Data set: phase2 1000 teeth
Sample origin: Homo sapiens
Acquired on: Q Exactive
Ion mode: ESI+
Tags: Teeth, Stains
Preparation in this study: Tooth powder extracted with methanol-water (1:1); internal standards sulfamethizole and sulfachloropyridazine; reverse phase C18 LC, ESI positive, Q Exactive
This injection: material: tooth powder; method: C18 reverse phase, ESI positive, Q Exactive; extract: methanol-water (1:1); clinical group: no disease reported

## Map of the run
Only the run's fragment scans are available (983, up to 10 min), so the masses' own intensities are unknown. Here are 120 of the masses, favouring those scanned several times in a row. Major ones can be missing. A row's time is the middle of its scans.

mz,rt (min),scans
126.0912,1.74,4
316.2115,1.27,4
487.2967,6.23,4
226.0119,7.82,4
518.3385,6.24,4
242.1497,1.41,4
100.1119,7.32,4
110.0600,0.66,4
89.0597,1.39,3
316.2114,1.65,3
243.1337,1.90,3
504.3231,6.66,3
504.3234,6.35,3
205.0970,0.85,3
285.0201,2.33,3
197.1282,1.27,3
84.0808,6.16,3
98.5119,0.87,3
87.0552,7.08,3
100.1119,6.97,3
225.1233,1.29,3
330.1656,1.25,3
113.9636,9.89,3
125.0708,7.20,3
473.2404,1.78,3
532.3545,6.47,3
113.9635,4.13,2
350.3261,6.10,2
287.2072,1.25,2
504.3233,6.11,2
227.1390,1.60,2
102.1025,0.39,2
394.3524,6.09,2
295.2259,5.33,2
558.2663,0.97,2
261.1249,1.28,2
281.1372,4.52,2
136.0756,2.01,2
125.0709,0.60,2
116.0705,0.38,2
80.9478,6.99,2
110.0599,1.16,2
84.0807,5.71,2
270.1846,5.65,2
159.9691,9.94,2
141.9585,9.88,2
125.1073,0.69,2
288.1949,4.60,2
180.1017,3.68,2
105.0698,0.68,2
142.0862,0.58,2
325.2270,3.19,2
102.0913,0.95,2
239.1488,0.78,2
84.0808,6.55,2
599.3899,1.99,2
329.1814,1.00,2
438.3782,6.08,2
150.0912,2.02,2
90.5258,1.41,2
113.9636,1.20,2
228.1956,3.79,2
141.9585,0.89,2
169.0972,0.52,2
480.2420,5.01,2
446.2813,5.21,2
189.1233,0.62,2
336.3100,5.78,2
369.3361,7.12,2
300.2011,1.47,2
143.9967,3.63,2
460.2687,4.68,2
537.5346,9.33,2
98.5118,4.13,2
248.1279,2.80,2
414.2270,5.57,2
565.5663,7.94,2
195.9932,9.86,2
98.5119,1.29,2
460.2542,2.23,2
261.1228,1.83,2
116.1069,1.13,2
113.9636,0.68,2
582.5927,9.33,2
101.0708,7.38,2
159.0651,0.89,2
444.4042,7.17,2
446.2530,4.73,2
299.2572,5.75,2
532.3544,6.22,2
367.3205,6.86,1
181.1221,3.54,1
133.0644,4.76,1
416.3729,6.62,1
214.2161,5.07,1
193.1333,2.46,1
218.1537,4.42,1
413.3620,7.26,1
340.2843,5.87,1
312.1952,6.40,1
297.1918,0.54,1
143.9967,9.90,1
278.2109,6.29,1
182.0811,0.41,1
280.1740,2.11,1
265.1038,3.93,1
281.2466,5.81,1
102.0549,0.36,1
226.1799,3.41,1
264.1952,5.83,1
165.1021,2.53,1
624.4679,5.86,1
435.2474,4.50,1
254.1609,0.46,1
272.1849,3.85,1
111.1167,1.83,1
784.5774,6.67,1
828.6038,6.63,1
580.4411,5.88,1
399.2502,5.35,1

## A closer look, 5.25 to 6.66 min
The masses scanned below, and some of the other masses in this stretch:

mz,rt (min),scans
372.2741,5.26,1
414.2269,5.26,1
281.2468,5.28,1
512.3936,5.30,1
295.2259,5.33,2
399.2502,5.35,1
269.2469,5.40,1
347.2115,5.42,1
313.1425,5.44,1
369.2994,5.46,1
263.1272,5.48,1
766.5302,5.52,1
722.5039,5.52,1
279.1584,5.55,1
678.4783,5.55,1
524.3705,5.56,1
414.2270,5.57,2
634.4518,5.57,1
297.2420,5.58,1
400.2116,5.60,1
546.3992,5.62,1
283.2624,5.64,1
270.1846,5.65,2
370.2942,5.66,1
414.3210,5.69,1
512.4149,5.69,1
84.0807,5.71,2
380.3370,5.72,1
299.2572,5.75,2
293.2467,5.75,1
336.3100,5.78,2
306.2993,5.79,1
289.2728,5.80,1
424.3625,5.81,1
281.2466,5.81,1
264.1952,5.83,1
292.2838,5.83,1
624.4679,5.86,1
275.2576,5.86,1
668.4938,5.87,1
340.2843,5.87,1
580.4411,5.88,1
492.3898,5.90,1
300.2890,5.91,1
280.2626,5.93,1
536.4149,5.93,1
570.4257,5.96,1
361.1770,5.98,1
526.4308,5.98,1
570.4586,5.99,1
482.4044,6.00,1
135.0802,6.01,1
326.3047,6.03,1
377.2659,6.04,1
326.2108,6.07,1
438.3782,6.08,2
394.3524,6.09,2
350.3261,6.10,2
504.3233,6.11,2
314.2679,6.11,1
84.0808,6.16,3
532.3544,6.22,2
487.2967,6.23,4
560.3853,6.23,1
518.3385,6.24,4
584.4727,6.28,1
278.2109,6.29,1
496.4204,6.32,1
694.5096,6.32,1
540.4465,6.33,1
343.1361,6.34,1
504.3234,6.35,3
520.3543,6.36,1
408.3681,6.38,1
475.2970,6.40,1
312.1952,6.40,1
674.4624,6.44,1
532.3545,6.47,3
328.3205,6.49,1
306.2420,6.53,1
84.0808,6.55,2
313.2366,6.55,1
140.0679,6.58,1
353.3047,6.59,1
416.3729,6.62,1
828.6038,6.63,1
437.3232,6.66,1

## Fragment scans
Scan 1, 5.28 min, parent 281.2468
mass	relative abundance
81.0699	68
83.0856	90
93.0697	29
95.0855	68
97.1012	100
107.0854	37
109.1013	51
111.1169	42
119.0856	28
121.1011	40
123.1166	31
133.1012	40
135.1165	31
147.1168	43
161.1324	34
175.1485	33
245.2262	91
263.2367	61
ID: Composition C18H33O2+; not identified further. Class: Fatty Acyls.
Peak assignments:
- 81.0699 C6H9+
- 83.0856 C6H11+ loss of C12H22O2
- 93.0697 C7H9+ loss of C11H24O2
- 95.0855 C7H11+ loss of C11H22O2
- 97.1012 C7H13+ loss of C11H20O2
- 107.0854 C8H11+ loss of C10H22O2
- 109.1013 C8H13+ loss of C10H20O2
- 111.1169 C8H15+ loss of C10H18O2
- 119.0856 C9H11+
- 121.1011 C9H13+ loss of C9H20O2
- 123.1166 C9H15+ loss of C9H18O2
- 133.1012 C10H13+
- 135.1165 C10H15+ loss of C8H18O2
- 147.1168 C11H15+
- 245.2262 C18H29+ loss of 2 H2O
- 263.2367 C18H31O+ loss of H2O

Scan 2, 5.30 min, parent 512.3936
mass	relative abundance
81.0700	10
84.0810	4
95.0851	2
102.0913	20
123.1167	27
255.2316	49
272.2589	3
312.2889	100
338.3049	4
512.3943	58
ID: Ion formula probably C29H54NO6+.
Peak assignments:
- 81.0700 C6H9+
- 84.0810 C5H10N+
- 102.0913 C5H12NO+
- 123.1167 C9H15+
- 255.2316 C16H31O2+
- 312.2889 C19H38NO2+
- 338.3049 C21H40NO2+ loss of C8H14O4
- 512.3943 C29H54NO6+ precursor

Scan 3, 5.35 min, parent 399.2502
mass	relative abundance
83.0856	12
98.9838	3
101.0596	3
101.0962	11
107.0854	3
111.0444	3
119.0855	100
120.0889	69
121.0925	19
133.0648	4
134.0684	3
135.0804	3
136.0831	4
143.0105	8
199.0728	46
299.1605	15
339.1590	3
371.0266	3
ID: C18H39O7P, seen as [M+H]+; assigned to Tri(butoxyethyl)phosphate, CCCCOCCOP(=O)(OCCOCCCC)OCCOCCCC.
Candidates for C18H39O7P [M+H]+, with the chance of each:
- Tri(butoxyethyl)phosphate, CCCCOCCOP(=O)(OCCOCCCC)OCCOCCCC (0.92)
- none of these (0.08)
Peak assignments:
- 83.0856 C6H11+
- 101.0962 C6H13O+ from *CCOCCCC
- 119.0855 C9H11+
- 143.0105 C2H8O5P+
- 199.0728 C6H16O5P+
- 299.1605 C12H28O6P+ from *OP(=O)(OCCOCCCC)OCCOCCCC

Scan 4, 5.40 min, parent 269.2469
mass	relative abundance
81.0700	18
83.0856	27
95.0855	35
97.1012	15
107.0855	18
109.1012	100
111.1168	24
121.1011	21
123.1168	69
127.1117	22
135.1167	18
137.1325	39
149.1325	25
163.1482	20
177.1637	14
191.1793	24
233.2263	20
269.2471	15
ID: Ion C17H33O2+, likely [M+H]+ of C17H32O2; structure open.
Peak assignments:
- 81.0700 C6H9+ loss of C11H24O2
- 83.0856 C6H11+ loss of C11H22O2
- 95.0855 C7H11+ loss of C10H22O2
- 97.1012 C7H13+ loss of C10H20O2
- 107.0855 C8H11+
- 109.1012 C8H13+ loss of C9H20O2
- 111.1168 C8H15+ loss of C9H18O2
- 121.1011 C9H13+
- 123.1168 C9H15+ loss of C8H18O2
- 127.1117 C8H15O+ loss of C9H18O
- 135.1167 C10H15+
- 137.1325 C10H17+ loss of C7H16O2
- 191.1793 C14H23+
- 233.2263 C17H29+ loss of 2 H2O
- 269.2471 C17H33O2+ precursor

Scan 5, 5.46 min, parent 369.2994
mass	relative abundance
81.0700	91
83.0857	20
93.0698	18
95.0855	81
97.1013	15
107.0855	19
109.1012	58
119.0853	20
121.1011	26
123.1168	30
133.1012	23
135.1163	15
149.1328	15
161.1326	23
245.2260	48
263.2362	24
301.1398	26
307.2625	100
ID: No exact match. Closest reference: MG 18:2 ([M+H]+ 355.2843), shifted by +14.0157 (+CH2). (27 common, 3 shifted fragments) Formula C22H40O4, [M+H]+. The formula is firmer than the structure.
Peak assignments:
- 81.0700 C6H9+
- 83.0857 C6H11+
- 93.0698 C7H9+
- 95.0855 C7H11+
- 97.1013 C7H13+
- 107.0855 C8H11+
- 109.1012 C8H13+
- 119.0853 C9H11+
- 121.1011 C9H13+
- 123.1168 C9H15+
- 133.1012 C10H13+
- 135.1163 C10H15+
- 149.1328 C11H17+
- 161.1326 C12H17+
- 263.2362 C18H31O+ loss of C4H10O3

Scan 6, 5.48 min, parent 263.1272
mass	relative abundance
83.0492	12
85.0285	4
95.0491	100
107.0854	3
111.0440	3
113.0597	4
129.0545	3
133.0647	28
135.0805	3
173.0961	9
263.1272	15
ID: Composition C15H19O4+; not identified further.
Peak assignments:
- 83.0492 C5H7O+ loss of C10H12O3
- 85.0285 C4H5O2+ loss of C11H14O2
- 95.0491 C6H7O+ loss of C9H12O3
- 113.0597 C6H9O2+ loss of C9H10O2
- 133.0647 C9H9O+ loss of C6H10O3
- 173.0961 C12H13O+ loss of C3H6O3
- 263.1272 C15H19O4+ precursor

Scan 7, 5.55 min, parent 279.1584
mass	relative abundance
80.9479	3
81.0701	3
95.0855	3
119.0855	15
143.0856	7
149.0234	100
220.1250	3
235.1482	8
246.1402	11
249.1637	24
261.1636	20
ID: Ion C16H23O4+, likely [M+H]+ of C16H22O4; structure open. Class: Benzene and substituted derivatives.
Candidates for C16H22O4 [M+H]+, with the chance of each:
- Dibutyl phthalate, CCCCOC(=O)c1ccccc1C(=O)OCCCC (0.19)
- Octyl hydrogen phthalate, CCCCCCCCOC(=O)c1ccccc1C(=O)O (0.07)
- Diisobutyl phthalate, CC(C)COC(=O)c1ccccc1C(=O)OCC(C)C (0.04)
- 2-O-butan-2-yl 1-O-butyl benzene-1,2-dicarboxylate, CCCCOC(=O)c1ccccc1C(=O)OC(C)CC (0.04)
- none of these (0.66)
Peak assignments:
- 119.0855 C9H11+ loss of C7H12O4
- 143.0856 C11H11+ loss of C5H12O4
- 149.0234 C8H5O3+ loss of C8H18O

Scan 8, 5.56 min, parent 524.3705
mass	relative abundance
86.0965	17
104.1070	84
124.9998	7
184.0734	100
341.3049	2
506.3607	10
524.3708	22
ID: [M+H]+ of LPC 18:0, C26H54NO7P (rule-based lipid annotation). The spectrum gives chain length, not branching or attachment site.
Peak assignments:
- 86.0965 C5H12N+
- 104.1070 C5H14NO+
- 124.9998 C2H6O4P+
- 184.0734 C5H15NO4P+
- 506.3607 C26H53NO6P+ loss of H2O
- 524.3708 C26H55NO7P+ precursor

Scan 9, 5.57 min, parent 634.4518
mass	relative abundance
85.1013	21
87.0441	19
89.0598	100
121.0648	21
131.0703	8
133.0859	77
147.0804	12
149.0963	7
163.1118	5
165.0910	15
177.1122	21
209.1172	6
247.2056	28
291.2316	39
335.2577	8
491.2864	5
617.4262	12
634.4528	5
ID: Level 2: Nonoxynol-9 | C33H60O10 | [M+NH4]+ | O(CCOCCOCCOCCOCCO)CCOCCOCCOCCOc1ccc(CCCCCCCCC)cc1. Class: Benzenoids / Phenol ethers.
Peak assignments:
- 85.1013 C6H13+ from *CCCCCC
- 87.0441 C4H7O2+
- 89.0598 C4H9O2+ from *CCOCCO
- 121.0648 C8H9O+
- 131.0703 C6H11O3+
- 133.0859 C6H13O3+ from *CCOCCOCCO
- 147.0804 C10H11O+
- 149.0963 C10H13O+
- 163.1118 C11H15O+
- 165.0910 C10H13O2+
- 177.1122 C8H17O4+ from *CCOCCOCCOCCO
- 209.1172 C12H17O3+
- 247.2056 C17H27O+ from *CCOc1ccc(CCCCCCCCC)cc1
- 291.2316 C19H31O2+ from *CCOCCOc1ccc(CCCCCCCCC)cc1
- 335.2577 C21H35O3+ from *CCOCCOCCOc1ccc(CCCCCCCCC)cc1
- 491.2864 C24H43O10+ from *c1ccc(OCCOCCOCCOCCOCCOCCOCCOCCOCCO)cc1
- 617.4262 C33H61O10+ loss of NH3
- 634.4528 C33H64NO10+ precursor

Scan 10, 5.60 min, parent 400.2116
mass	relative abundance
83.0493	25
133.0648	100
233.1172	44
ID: Ion C23H30NO5+, likely [M+NH4]+ of C23H26O5; structure open. Class: Benzene and substituted derivatives.
Peak assignments:
- 83.0493 C5H7O+
- 133.0648 C9H9O+
- 233.1172 C14H17O3+ loss of C9H13NO2

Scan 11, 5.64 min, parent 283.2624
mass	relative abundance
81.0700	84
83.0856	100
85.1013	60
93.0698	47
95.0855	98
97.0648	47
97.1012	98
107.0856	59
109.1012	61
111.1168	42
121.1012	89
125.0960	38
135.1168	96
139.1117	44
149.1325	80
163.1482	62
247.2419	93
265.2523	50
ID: Composition C18H35O2+; not identified further.
Peak assignments:
- 81.0700 C6H9+
- 83.0856 C6H11+
- 85.1013 C6H13+ loss of C12H22O2
- 93.0698 C7H9+
- 95.0855 C7H11+ loss of C11H24O2
- 97.0648 C6H9O+ loss of C12H26O
- 97.1012 C7H13+ loss of C11H22O2
- 107.0856 C8H11+
- 109.1012 C8H13+ loss of C10H22O2
- 111.1168 C8H15+ loss of C10H20O2
- 121.1012 C9H13+
- 125.0960 C8H13O+ loss of C10H22O
- 135.1168 C10H15+
- 139.1117 C9H15O+ loss of C9H20O
- 149.1325 C11H17+
- 247.2419 C18H31+ loss of 2 H2O
- 265.2523 C18H33O+ loss of H2O

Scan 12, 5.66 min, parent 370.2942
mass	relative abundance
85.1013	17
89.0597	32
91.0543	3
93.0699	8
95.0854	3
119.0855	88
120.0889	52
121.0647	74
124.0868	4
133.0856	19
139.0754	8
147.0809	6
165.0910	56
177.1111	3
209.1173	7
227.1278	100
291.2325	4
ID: Ion C21H40NO4+, likely [M+NH4]+ of C21H36O4; structure open.
Candidates for C21H36O4 [M+NH4]+, with the chance of each:
- CCCCCCC(C)(C)c1ccc(OCCOCCOCCO)cc1 (0.13)
- 2-[2-[2-(4-nonylphenoxy)ethoxy]ethoxy]ethanol, CCCCCCCCCc1ccc(OCCOCCOCCO)cc1 (0.06)
- none of these (0.81)
Peak assignments:
- 85.1013 C6H13+
- 93.0699 C7H9+
- 119.0855 C9H11+
- 121.0647 C8H9O+
- 139.0754 C8H11O2+
- 147.0809 C10H11O+
- 165.0910 C10H13O2+
- 227.1278 C12H19O4+ loss of C9H21N

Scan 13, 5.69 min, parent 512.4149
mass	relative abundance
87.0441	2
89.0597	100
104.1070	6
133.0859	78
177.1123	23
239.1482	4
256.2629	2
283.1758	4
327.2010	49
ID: Ion C26H58NO8+, likely [M+NH4]+ of C26H54O8; structure open. Class: Organooxygen compounds.
Peak assignments:
- 89.0597 C4H9O2+
- 133.0859 C6H13O3+
- 177.1123 C8H17O4+
- 239.1482 C10H23O6+
- 283.1758 C12H27O7+
- 327.2010 C14H31O8+ loss of C12H27N

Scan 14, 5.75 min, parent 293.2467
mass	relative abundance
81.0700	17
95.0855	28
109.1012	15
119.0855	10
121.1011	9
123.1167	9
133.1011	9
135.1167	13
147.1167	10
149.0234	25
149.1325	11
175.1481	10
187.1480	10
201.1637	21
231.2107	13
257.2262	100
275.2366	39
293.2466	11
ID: Ion C19H33O2+, likely [M+H]+ of C19H32O2; structure open.
Peak assignments:
- 81.0700 C6H9+
- 95.0855 C7H11+ loss of C12H22O2
- 109.1012 C8H13+ loss of C11H20O2
- 119.0855 C9H11+ loss of C10H22O2
- 121.1011 C9H13+ loss of C10H20O2
- 123.1167 C9H15+ loss of C10H18O2
- 133.1011 C10H13+ loss of C9H20O2
- 135.1167 C10H15+ loss of C9H18O2
- 147.1167 C11H15+ loss of C8H18O2
- 149.1325 C11H17+ loss of C8H16O2
- 175.1481 C13H19+ loss of C6H14O2
- 231.2107 C17H27+ loss of C2H6O2
- 257.2262 C19H29+ loss of 2 H2O
- 275.2366 C19H31O+ loss of H2O
- 293.2466 C19H33O2+ precursor

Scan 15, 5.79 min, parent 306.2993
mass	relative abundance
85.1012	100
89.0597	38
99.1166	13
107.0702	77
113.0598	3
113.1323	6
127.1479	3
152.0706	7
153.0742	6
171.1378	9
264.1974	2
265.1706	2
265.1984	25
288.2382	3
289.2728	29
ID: Ion C17H40NO3+, likely [M+NH4]+ of C17H36O3; structure open. Class: Organooxygen compounds.
Candidates for C17H36O3 [M+NH4]+, with the chance of each:
- 2-(2-tridecoxyethoxy)ethanol, CCCCCCCCCCCCCOCCOCCO (0.16)
- 2-[2-(11-methyldodecoxy)ethoxy]ethanol, CC(C)CCCCCCCCCCOCCOCCO (0.08)
- CCC(C)CCCCCCCCCOCCOCCO (in silico) (0.03)
- none of these (0.73)
Peak assignments:
- 85.1012 C6H13+
- 99.1166 C7H15+
- 107.0702 C4H11O3+ loss of C13H29N
- 113.1323 C8H17+
- 289.2728 C17H37O3+ loss of NH3

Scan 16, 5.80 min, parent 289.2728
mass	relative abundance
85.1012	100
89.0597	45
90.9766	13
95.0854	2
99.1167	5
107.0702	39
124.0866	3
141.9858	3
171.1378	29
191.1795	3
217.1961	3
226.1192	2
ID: Elutes with scan 15, and the two masses fit one molecule, C17H36O3, as [M+NH4]+ there and [M+H]+ here. The ion is then C17H37O3+.
Candidates for C17H36O3 [M+H]+, with the chance of each:
- 2-(2-tridecoxyethoxy)ethanol, CCCCCCCCCCCCCOCCOCCO (0.39)
- 2-[2-(11-methyldodecoxy)ethoxy]ethanol, CC(C)CCCCCCCCCCOCCOCCO (0.04)
- CCC(C)CCCCCCCCCOCCOCCO (in silico) (0.03)
- none of these (0.54)
Peak assignments:
- 85.1012 C6H13+
- 99.1167 C7H15+ loss of C10H22O3
- 107.0702 C4H11O3+ loss of C13H26

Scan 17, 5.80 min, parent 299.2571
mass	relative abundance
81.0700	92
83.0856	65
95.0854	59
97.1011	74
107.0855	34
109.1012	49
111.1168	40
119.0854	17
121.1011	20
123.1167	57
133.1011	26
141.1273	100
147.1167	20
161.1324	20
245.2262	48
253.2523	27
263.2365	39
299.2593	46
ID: Composition C18H35O3+; not identified further.
Peak assignments:
- 81.0700 C6H9+
- 83.0856 C6H11+
- 95.0854 C7H11+
- 97.1011 C7H13+
- 107.0855 C8H11+
- 109.1012 C8H13+ loss of C10H22O3
- 111.1168 C8H15+ loss of C10H20O3
- 119.0854 C9H11+
- 121.1011 C9H13+
- 123.1167 C9H15+ loss of C9H20O3
- 133.1011 C10H13+
- 141.1273 C9H17O+ loss of C9H18O2
- 147.1167 C11H15+
- 161.1324 C12H17+
- 245.2262 C18H29+ loss of 3 H2O
- 253.2523 C17H33O+ loss of CH2O2
- 263.2365 C18H31O+ loss of 2 H2O
- 299.2593 C18H35O3+ precursor

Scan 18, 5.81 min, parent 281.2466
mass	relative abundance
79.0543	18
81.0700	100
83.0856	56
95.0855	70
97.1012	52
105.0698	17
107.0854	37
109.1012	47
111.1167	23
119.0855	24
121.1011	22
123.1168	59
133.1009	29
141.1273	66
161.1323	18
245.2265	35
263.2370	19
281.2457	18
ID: Composition C18H33O2+; not identified further. Class: Fatty Acyls.
Peak assignments:
- 79.0543 C6H7+
- 81.0700 C6H9+
- 83.0856 C6H11+ loss of C12H22O2
- 95.0855 C7H11+ loss of C11H22O2
- 97.1012 C7H13+ loss of C11H20O2
- 105.0698 C8H9+
- 107.0854 C8H11+ loss of C10H22O2
- 109.1012 C8H13+ loss of C10H20O2
- 111.1167 C8H15+ loss of C10H18O2
- 119.0855 C9H11+
- 121.1011 C9H13+ loss of C9H20O2
- 123.1168 C9H15+ loss of C9H18O2
- 133.1009 C10H13+
- 141.1273 C9H17O+ loss of C9H16O
- 245.2265 C18H29+ loss of 2 H2O
- 263.2370 C18H31O+ loss of H2O
- 281.2457 C18H33O2+ precursor

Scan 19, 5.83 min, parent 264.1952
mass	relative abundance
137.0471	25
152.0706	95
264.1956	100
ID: Ion C16H26NO2+, likely [M+H]+ of C16H25NO2; structure open. Class: Benzene and substituted derivatives.
Peak assignments:
- 137.0471 C7H7NO2+•
- 152.0706 C8H10NO2+ loss of C8H16
- 264.1956 C16H26NO2+ precursor

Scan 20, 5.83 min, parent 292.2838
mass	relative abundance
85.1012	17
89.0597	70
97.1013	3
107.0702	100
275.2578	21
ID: [M+NH4]+ of C16H34O3; a weak lead is 2-(2-dodecoxyethoxy)ethanol, CCCCCCCCCCCCOCCOCCO or something close to it. Class: Organooxygen compounds.
Peak assignments:
- 85.1012 C6H13+
- 107.0702 C4H11O3+ loss of C12H27N
- 275.2578 C16H35O3+ loss of NH3

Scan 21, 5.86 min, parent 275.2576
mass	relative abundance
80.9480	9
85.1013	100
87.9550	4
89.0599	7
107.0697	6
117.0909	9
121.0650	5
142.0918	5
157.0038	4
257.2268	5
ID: Elutes with scan 20, and together they fit one molecule, C16H34O3, as [M+NH4]+ there and [M+H]+ here. That would make the ion C16H35O3+.
Peak assignments:
- 85.1013 C6H13+ loss of C10H22O3
- 107.0697 C4H11O3+ loss of C12H24
- 117.0909 C6H13O2+ loss of C10H22O

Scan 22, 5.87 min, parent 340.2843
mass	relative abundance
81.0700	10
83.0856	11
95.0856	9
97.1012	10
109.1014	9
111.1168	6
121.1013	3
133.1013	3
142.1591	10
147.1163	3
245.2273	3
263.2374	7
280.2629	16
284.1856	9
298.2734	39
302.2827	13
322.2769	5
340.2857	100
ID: Composition C20H38NO3+; not identified further.
Peak assignments:
- 81.0700 C6H9+
- 83.0856 C6H11+
- 95.0856 C7H11+
- 97.1012 C7H13+
- 109.1014 C8H13+
- 111.1168 C8H15+
- 121.1013 C9H13+
- 133.1013 C10H13+
- 142.1591 C9H20N+ loss of C11H18O3
- 147.1163 C11H15+
- 245.2273 C18H29+
- 263.2374 C18H31O+ loss of C2H7NO2
- 280.2629 C18H34NO+ loss of C2H4O2
- 298.2734 C18H36NO2+ loss of C2H2O
- 340.2857 C20H38NO3+ precursor

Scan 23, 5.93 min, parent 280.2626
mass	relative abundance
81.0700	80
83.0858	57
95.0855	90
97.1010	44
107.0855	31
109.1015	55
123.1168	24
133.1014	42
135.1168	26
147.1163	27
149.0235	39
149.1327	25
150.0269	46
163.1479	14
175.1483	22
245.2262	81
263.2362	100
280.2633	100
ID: Composition C18H34NO+; not identified further. Class: Fatty Acyls.
Peak assignments:
- 81.0700 C6H9+ loss of C12H25NO
- 83.0858 C6H11+ loss of C12H23NO
- 95.0855 C7H11+ loss of C11H23NO
- 97.1010 C7H13+ loss of C11H21NO
- 107.0855 C8H11+ loss of C10H23NO
- 109.1015 C8H13+ loss of C10H21NO
- 123.1168 C9H15+ loss of C9H19NO
- 133.1014 C10H13+
- 135.1168 C10H15+ loss of C8H19NO
- 147.1163 C11H15+
- 149.1327 C11H17+ loss of C7H17NO
- 163.1479 C12H19+ loss of C6H15NO
- 245.2262 C18H29+ loss of H2O + NH3
- 263.2362 C18H31O+ loss of NH3
- 280.2633 C18H34NO+ precursor

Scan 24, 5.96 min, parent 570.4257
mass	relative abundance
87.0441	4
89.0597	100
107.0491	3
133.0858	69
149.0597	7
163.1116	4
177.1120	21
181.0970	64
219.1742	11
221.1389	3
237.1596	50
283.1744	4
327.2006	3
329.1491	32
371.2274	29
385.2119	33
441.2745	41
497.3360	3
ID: C34H52N2O4, seen as [M+NH4]+; assigned to Antioxidant 1024, CC(C)(C)c1cc(CCC(=O)NNC(=O)CCc2cc(C(C)(C)C)c(O)c(C(C)(C)C)c2)cc(C(C)(C)C)c1O.
Candidates for C34H52N2O4 [M+NH4]+, with the chance of each:
- Antioxidant 1024, CC(C)(C)c1cc(CCC(=O)NNC(=O)CCc2cc(C(C)(C)C)c(O)c(C(C)(C)C)c2)cc(C(C)(C)C)c1O (0.92)
- none of these (0.08)
Peak assignments:
- 87.0441 C4H7O2+
- 149.0597 C9H9O2+
- 181.0970 C9H13N2O2+
- 219.1742 C15H23O+ from *Cc1cc(C(C)(C)C)c(O)c(C(C)(C)C)c1
- 237.1596 C13H21N2O2+
- 329.1491 C18H21N2O4+
- 385.2119 C22H29N2O4+ loss of C12H27N
- 441.2745 C26H37N2O4+ loss of C8H19N

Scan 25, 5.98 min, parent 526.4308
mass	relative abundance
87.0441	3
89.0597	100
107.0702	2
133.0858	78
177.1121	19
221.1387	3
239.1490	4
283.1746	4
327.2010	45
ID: Ion C27H60NO8+, likely [M+NH4]+ of C27H56O8; structure open. Class: Organooxygen compounds.
Candidates for C27H56O8 [M+NH4]+, with the chance of each:
- CCCCCCCCCCCCCOCCOCCOCCOCCOCCOCCOCCO (0.19)
- CCCCCCCCCCCC(C)OCCOCCOCCOCCOCCOCCOCCO (in silico) (0.10)
- none of these (0.71)
Peak assignments:
- 283.1746 C12H27O7+
- 327.2010 C14H31O8+ loss of C13H29N

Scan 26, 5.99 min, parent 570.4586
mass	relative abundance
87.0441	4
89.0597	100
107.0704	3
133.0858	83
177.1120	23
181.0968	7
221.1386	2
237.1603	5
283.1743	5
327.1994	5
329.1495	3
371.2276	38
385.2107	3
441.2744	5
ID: Ion C29H64NO9+, likely [M+NH4]+ of C29H60O9; structure open. Class: Organooxygen compounds.
Candidates for C29H60O9 [M+NH4]+, with the chance of each:
- CCCCCCCCCCCC(C)OCCOCCOCCOCCOCCOCCOCCOCCO (0.26)
- CCCCCCCCCCCCCOCCOCCOCCOCCOCCOCCOCCOCCO (0.14)
- CCCCCCCCCCC(CC)OCCOCCOCCOCCOCCOCCOCCOCCO (in silico) (0.04)
- CCCCCCC(CCCCCC)OCCOCCOCCOCCOCCOCCOCCOCCO (in silico) (0.03)
- none of these (0.53)
Peak assignments:
- 89.0597 C4H9O2+
- 133.0858 C6H13O3+
- 177.1120 C8H17O4+
- 283.1743 C12H27O7+
- 371.2276 C16H35O9+ loss of C13H29N

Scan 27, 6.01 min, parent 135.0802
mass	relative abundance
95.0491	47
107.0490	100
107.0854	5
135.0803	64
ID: Composition C9H11O+; not identified further. Class: Phenol ethers.
Peak assignments:
- 95.0491 C6H7O+ loss of C3H4
- 107.0490 C7H7O+ loss of C2H4
- 107.0854 C8H11+ loss of CO
- 135.0803 C9H11O+ precursor

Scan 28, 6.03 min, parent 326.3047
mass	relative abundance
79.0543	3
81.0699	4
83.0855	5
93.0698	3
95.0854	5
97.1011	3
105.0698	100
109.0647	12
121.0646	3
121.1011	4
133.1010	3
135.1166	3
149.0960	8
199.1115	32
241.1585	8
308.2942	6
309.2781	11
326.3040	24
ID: Composition C20H40NO2+; not identified further.
Peak assignments:
- 83.0855 C6H11+
- 95.0854 C7H11+
- 105.0698 C8H9+
- 109.0647 C7H9O+
- 121.1011 C9H13+
- 149.0960 C10H13O+
- 308.2942 C20H38NO+ loss of H2O
- 309.2781 C20H37O2+ loss of NH3
- 326.3040 C20H40NO2+ precursor

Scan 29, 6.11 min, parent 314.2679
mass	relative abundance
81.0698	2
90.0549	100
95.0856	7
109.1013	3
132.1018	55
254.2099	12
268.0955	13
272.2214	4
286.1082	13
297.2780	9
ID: Ion C18H36NO3+, likely [M+H]+ of C18H35NO3; structure open. Class: Carboxylic acids and derivatives.
Peak assignments:
- 90.0549 C3H8NO2+
- 95.0856 C7H11+
- 132.1018 C6H14NO2+ loss of C12H22O

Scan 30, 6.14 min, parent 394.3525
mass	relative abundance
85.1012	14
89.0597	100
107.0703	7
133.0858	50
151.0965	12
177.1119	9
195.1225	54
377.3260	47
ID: Ion C21H48NO5+, likely [M+NH4]+ of C21H44O5; structure open. Class: Organooxygen compounds.
Candidates for C21H44O5 [M+NH4]+, with the chance of each:
- 2-[2-[2-(2-tridecoxyethoxy)ethoxy]ethoxy]ethanol, CCCCCCCCCCCCCOCCOCCOCCOCCO (0.13)
- 2-[2-[2-(2-tridecan-7-yloxyethoxy)ethoxy]ethoxy]ethanol, CCCCCCC(CCCCCC)OCCOCCOCCOCCO (0.06)
- CCCCCCCCCCCC(C)OCCOCCOCCOCCO (in silico) (0.04)
- none of these (0.77)
Peak assignments:
- 85.1012 C6H13+
- 107.0703 C4H11O3+
- 151.0965 C6H15O4+
- 195.1225 C8H19O5+ loss of C13H29N
- 377.3260 C21H45O5+ loss of NH3

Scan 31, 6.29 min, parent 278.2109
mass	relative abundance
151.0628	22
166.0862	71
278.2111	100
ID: C17H27NO2, seen as [M+H]+; assigned to 2-Ethylhexyl 4-(dimethylamino)benzoate, CCCCC(CC)COC(=O)c1ccc(N(C)C)cc1. Class: Benzene and substituted derivatives.
Candidates for C17H27NO2 [M+H]+, with the chance of each:
- 2-Ethylhexyl 4-(dimethylamino)benzoate, CCCCC(CC)COC(=O)c1ccc(N(C)C)cc1 (0.93)
- none of these (0.07)
Peak assignments:
- 151.0628 C8H9NO2+•
- 166.0862 C9H12NO2+ from *OC(=O)c1ccc(N(C)C)cc1
- 278.2111 C17H28NO2+ precursor

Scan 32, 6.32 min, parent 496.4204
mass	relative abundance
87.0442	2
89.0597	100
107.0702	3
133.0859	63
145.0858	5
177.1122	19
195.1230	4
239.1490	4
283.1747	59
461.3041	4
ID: Ion C26H58NO7+, likely [M+NH4]+ of C26H54O7; structure open. Class: Organooxygen compounds.
Peak assignments:
- 145.0858 C7H13O3+
- 195.1230 C8H19O5+
- 239.1490 C10H23O6+
- 283.1747 C12H27O7+

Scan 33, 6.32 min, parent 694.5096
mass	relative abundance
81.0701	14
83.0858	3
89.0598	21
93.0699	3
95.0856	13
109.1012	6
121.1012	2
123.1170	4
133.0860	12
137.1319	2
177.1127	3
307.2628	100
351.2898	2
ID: Ion C36H72NO11+, likely [M+NH4]+ of C36H68O11; structure open. Class: Fatty Acyls.
Candidates for C36H68O11 [M+NH4]+, with the chance of each:
- CCCCCC=CCC=CCCCCCCCC(=O)OCCOCCOCCOCCOCCOCCOCCOCCOCCO (in silico) (0.22)
- none of these (0.78)
Peak assignments:
- 81.0701 C6H9+
- 89.0598 C4H9O2+
- 95.0856 C7H11+
- 109.1012 C8H13+
- 133.0860 C6H13O3+
- 307.2628 C20H35O2+

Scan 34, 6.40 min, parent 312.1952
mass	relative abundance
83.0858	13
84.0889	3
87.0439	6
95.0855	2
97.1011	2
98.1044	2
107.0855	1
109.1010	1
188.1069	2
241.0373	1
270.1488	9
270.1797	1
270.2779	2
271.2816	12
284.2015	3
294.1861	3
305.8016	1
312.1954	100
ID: Composition C20H26NO2+; not identified further.
Peak assignments:
- 83.0858 C6H11+
- 87.0439 C4H7O2+
- 95.0855 C7H11+
- 97.1011 C7H13+
- 107.0855 C8H11+
- 109.1010 C8H13+
- 188.1069 C12H14NO+ loss of C8H12O
- 270.1488 C17H20NO2+ loss of C3H6
- 284.2015 C19H26NO+ loss of CO
- 294.1861 C20H24NO+ loss of H2O
- 312.1954 C20H26NO2+ precursor

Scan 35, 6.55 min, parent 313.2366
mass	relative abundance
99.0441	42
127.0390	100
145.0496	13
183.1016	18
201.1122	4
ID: Ion C18H33O4+, likely [M+H]+ of C18H32O4; structure open. Class: Fatty Acyls.
Peak assignments:
- 99.0441 C5H7O2+
- 127.0390 C6H7O3+ loss of C12H26O
- 145.0496 C6H9O4+ loss of C12H24
- 183.1016 C10H15O3+ loss of C8H18O

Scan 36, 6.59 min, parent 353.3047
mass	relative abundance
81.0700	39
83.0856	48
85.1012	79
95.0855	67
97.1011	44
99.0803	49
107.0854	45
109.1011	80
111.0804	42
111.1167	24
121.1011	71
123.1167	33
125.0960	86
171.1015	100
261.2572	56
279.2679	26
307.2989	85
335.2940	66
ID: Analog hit: Lactobacillic acid | CCCCCCC1CC1CCCCCCCCCC(=O)O | [M+H]+ | delta +56.0262 | +C3H4O. (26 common, 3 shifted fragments) Ion C22H41O3+, neutral C22H40O3. The link is tentative.
Peak assignments:
- 81.0700 C6H9+
- 83.0856 C6H11+
- 85.1012 C6H13+
- 95.0855 C7H11+
- 97.1011 C7H13+
- 107.0854 C8H11+
- 109.1011 C8H13+
- 111.0804 C7H11O+
- 111.1167 C8H15+
- 121.1011 C9H13+
- 123.1167 C9H15+
- 125.0960 C8H13O+
- 171.1015 C9H15O3+ loss of C13H26
- 261.2572 C19H33+ loss of C3H8O3
- 279.2679 C19H35O+ loss of C3H6O2
- 335.2940 C22H39O2+ loss of H2O

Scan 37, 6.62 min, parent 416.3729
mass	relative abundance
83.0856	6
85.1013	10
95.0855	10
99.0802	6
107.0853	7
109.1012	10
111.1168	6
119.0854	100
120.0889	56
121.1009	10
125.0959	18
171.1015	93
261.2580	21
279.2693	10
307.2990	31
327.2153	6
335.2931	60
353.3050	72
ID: Ion C24H50NO4+, likely [M+NH4]+ of C24H46O4; structure open.
Peak assignments:
- 83.0856 C6H11+
- 85.1013 C6H13+
- 95.0855 C7H11+
- 99.0802 C6H11O+
- 107.0853 C8H11+
- 109.1012 C8H13+
- 111.1168 C8H15+
- 119.0854 C9H11+
- 121.1009 C9H13+
- 125.0959 C8H13O+
- 171.1015 C9H15O3+
- 307.2990 C21H39O+
- 335.2931 C22H39O2+
- 353.3050 C22H41O3+

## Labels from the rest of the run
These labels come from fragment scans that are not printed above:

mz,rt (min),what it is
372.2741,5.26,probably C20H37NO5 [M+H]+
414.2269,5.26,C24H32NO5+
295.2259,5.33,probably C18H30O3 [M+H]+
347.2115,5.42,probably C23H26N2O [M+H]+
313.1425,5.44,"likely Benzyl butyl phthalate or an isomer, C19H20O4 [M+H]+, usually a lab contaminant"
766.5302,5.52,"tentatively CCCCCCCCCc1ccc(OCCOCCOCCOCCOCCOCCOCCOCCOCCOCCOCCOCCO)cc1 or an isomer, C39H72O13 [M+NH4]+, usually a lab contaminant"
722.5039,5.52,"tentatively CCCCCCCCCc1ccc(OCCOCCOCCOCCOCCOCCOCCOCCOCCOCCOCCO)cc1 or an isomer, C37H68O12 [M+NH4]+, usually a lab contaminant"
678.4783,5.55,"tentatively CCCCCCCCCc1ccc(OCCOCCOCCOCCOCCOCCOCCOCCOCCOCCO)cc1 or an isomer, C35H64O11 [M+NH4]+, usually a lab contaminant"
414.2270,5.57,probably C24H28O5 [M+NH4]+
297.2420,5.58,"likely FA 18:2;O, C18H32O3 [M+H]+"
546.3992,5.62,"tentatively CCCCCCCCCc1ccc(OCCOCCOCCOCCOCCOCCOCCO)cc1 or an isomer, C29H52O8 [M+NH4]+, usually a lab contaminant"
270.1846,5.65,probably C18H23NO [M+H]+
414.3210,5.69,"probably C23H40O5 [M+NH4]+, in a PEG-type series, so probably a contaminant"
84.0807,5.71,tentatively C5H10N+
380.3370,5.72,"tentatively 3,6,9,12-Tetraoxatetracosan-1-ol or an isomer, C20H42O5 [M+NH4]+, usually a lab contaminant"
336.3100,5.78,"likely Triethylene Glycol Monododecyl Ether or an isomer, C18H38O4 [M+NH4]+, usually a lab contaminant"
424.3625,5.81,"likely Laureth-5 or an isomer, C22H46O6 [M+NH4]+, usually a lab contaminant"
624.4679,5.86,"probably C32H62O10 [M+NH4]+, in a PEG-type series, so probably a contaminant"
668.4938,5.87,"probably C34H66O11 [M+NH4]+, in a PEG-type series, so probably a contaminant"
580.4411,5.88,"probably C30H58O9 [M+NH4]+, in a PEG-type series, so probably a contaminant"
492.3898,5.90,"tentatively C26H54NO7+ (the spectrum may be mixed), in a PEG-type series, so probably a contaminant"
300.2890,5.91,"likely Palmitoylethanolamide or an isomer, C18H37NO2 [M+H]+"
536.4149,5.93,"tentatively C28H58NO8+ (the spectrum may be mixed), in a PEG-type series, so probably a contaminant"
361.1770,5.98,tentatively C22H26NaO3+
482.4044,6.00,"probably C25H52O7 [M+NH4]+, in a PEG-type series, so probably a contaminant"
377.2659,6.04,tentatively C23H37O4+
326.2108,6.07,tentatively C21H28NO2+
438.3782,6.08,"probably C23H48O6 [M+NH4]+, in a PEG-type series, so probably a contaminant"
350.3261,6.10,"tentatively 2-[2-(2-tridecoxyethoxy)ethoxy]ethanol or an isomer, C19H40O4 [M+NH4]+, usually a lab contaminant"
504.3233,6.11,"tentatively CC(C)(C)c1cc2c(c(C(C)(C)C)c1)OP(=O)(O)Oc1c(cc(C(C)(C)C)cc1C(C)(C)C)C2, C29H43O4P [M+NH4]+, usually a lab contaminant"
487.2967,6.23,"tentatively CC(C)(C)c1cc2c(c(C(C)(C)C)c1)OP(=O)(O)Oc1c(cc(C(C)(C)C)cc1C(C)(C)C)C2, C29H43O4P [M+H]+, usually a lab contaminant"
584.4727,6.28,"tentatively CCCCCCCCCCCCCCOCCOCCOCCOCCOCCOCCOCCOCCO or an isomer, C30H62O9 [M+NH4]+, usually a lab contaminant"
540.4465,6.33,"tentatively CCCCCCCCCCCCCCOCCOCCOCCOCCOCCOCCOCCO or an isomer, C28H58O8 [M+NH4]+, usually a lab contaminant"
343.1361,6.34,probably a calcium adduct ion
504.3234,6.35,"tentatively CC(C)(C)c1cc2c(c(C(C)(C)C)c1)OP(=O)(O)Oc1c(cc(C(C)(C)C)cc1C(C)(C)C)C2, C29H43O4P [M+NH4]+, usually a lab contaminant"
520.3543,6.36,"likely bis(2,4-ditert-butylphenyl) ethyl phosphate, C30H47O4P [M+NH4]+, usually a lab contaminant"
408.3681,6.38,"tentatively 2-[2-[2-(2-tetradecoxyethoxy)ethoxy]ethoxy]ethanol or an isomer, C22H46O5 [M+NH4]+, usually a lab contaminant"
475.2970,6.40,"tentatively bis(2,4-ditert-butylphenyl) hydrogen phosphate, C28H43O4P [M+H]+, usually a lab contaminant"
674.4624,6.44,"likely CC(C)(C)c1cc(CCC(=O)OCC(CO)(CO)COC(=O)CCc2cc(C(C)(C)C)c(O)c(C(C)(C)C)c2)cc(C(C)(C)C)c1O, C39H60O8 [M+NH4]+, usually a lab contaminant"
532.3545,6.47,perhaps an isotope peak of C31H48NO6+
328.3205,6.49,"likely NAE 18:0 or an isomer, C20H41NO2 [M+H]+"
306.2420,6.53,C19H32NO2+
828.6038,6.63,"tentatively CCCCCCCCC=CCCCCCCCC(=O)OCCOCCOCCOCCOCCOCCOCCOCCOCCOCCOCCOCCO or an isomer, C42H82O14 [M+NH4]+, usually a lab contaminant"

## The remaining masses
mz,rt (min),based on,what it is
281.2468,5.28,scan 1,C18H33O2+
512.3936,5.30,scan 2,tentatively C29H54NO6+
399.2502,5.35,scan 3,"Tri(butoxyethyl)phosphate, C18H39O7P [M+H]+, usually a lab contaminant"
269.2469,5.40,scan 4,probably C17H32O2 [M+H]+
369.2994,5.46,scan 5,probably C22H40O4 [M+H]+
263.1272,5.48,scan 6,C15H19O4+
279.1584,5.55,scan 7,probably C16H22O4 [M+H]+
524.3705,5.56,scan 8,"LPC 18:0, C26H54NO7P [M+H]+"
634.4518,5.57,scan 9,"putatively Nonoxynol-9, C33H60O10 [M+NH4]+, usually a lab contaminant"
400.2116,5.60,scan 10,probably C23H26O5 [M+NH4]+
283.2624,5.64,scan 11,C18H35O2+
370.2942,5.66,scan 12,"probably C21H36O4 [M+NH4]+, in a PEG-type series, so probably a contaminant"
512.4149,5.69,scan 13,"probably C26H54O8 [M+NH4]+, in a PEG-type series, so probably a contaminant"
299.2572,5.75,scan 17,C18H35O3+
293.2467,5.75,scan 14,probably C19H32O2 [M+H]+
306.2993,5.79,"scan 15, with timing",probably [M+NH4]+ of the molecule that gives 289.2728 (C17H36O3)
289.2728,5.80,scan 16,probably C17H36O3 [M+H]+
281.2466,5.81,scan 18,C18H33O2+
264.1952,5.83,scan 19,probably C16H25NO2 [M+H]+
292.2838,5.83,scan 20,"tentatively 2-(2-dodecoxyethoxy)ethanol or an isomer, C16H34O3 [M+NH4]+, usually a lab contaminant"
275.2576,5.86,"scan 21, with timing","probably [M+H]+ of the molecule that gives 292.2838 (tentatively 2-(2-dodecoxyethoxy)ethanol or an isomer), usually a lab contaminant"
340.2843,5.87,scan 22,C20H38NO3+
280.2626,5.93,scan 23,C18H34NO+
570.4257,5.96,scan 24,"Antioxidant 1024, C34H52N2O4 [M+NH4]+, usually a lab contaminant"
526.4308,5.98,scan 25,"probably C27H56O8 [M+NH4]+, in a PEG-type series, so probably a contaminant"
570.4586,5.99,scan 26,"probably C29H60O9 [M+NH4]+, in a PEG-type series, so probably a contaminant"
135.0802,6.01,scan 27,C9H11O+
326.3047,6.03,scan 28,C20H40NO2+
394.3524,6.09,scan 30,"probably C21H44O5 [M+NH4]+, in a PEG-type series, so probably a contaminant"
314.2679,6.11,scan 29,probably C18H35NO3 [M+H]+
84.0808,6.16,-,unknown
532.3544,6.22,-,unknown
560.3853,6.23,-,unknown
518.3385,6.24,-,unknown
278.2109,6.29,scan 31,"2-Ethylhexyl 4-(dimethylamino)benzoate, C17H27NO2 [M+H]+"
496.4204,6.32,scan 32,"probably C26H54O7 [M+NH4]+, in a PEG-type series, so probably a contaminant"
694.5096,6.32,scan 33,probably C36H68O11 [M+NH4]+
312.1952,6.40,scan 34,C20H26NO2+
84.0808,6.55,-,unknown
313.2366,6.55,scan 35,probably C18H32O4 [M+H]+
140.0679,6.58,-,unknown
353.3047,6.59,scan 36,probably C22H40O3 [M+H]+
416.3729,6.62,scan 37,probably C24H46O4 [M+NH4]+
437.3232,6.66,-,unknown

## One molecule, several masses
- At 5.80 min, 2 masses probably come from one molecule, C17H36O3: 289.2728 [M+H]+ and 306.2993 [M+NH4]+.
- At 5.83 min, 2 masses probably come from one molecule, tentatively 2-(2-dodecoxyethoxy)ethanol or an isomer (C16H34O3), usually a lab contaminant: 292.2838 [M+NH4]+ and 275.2576 [M+H]+.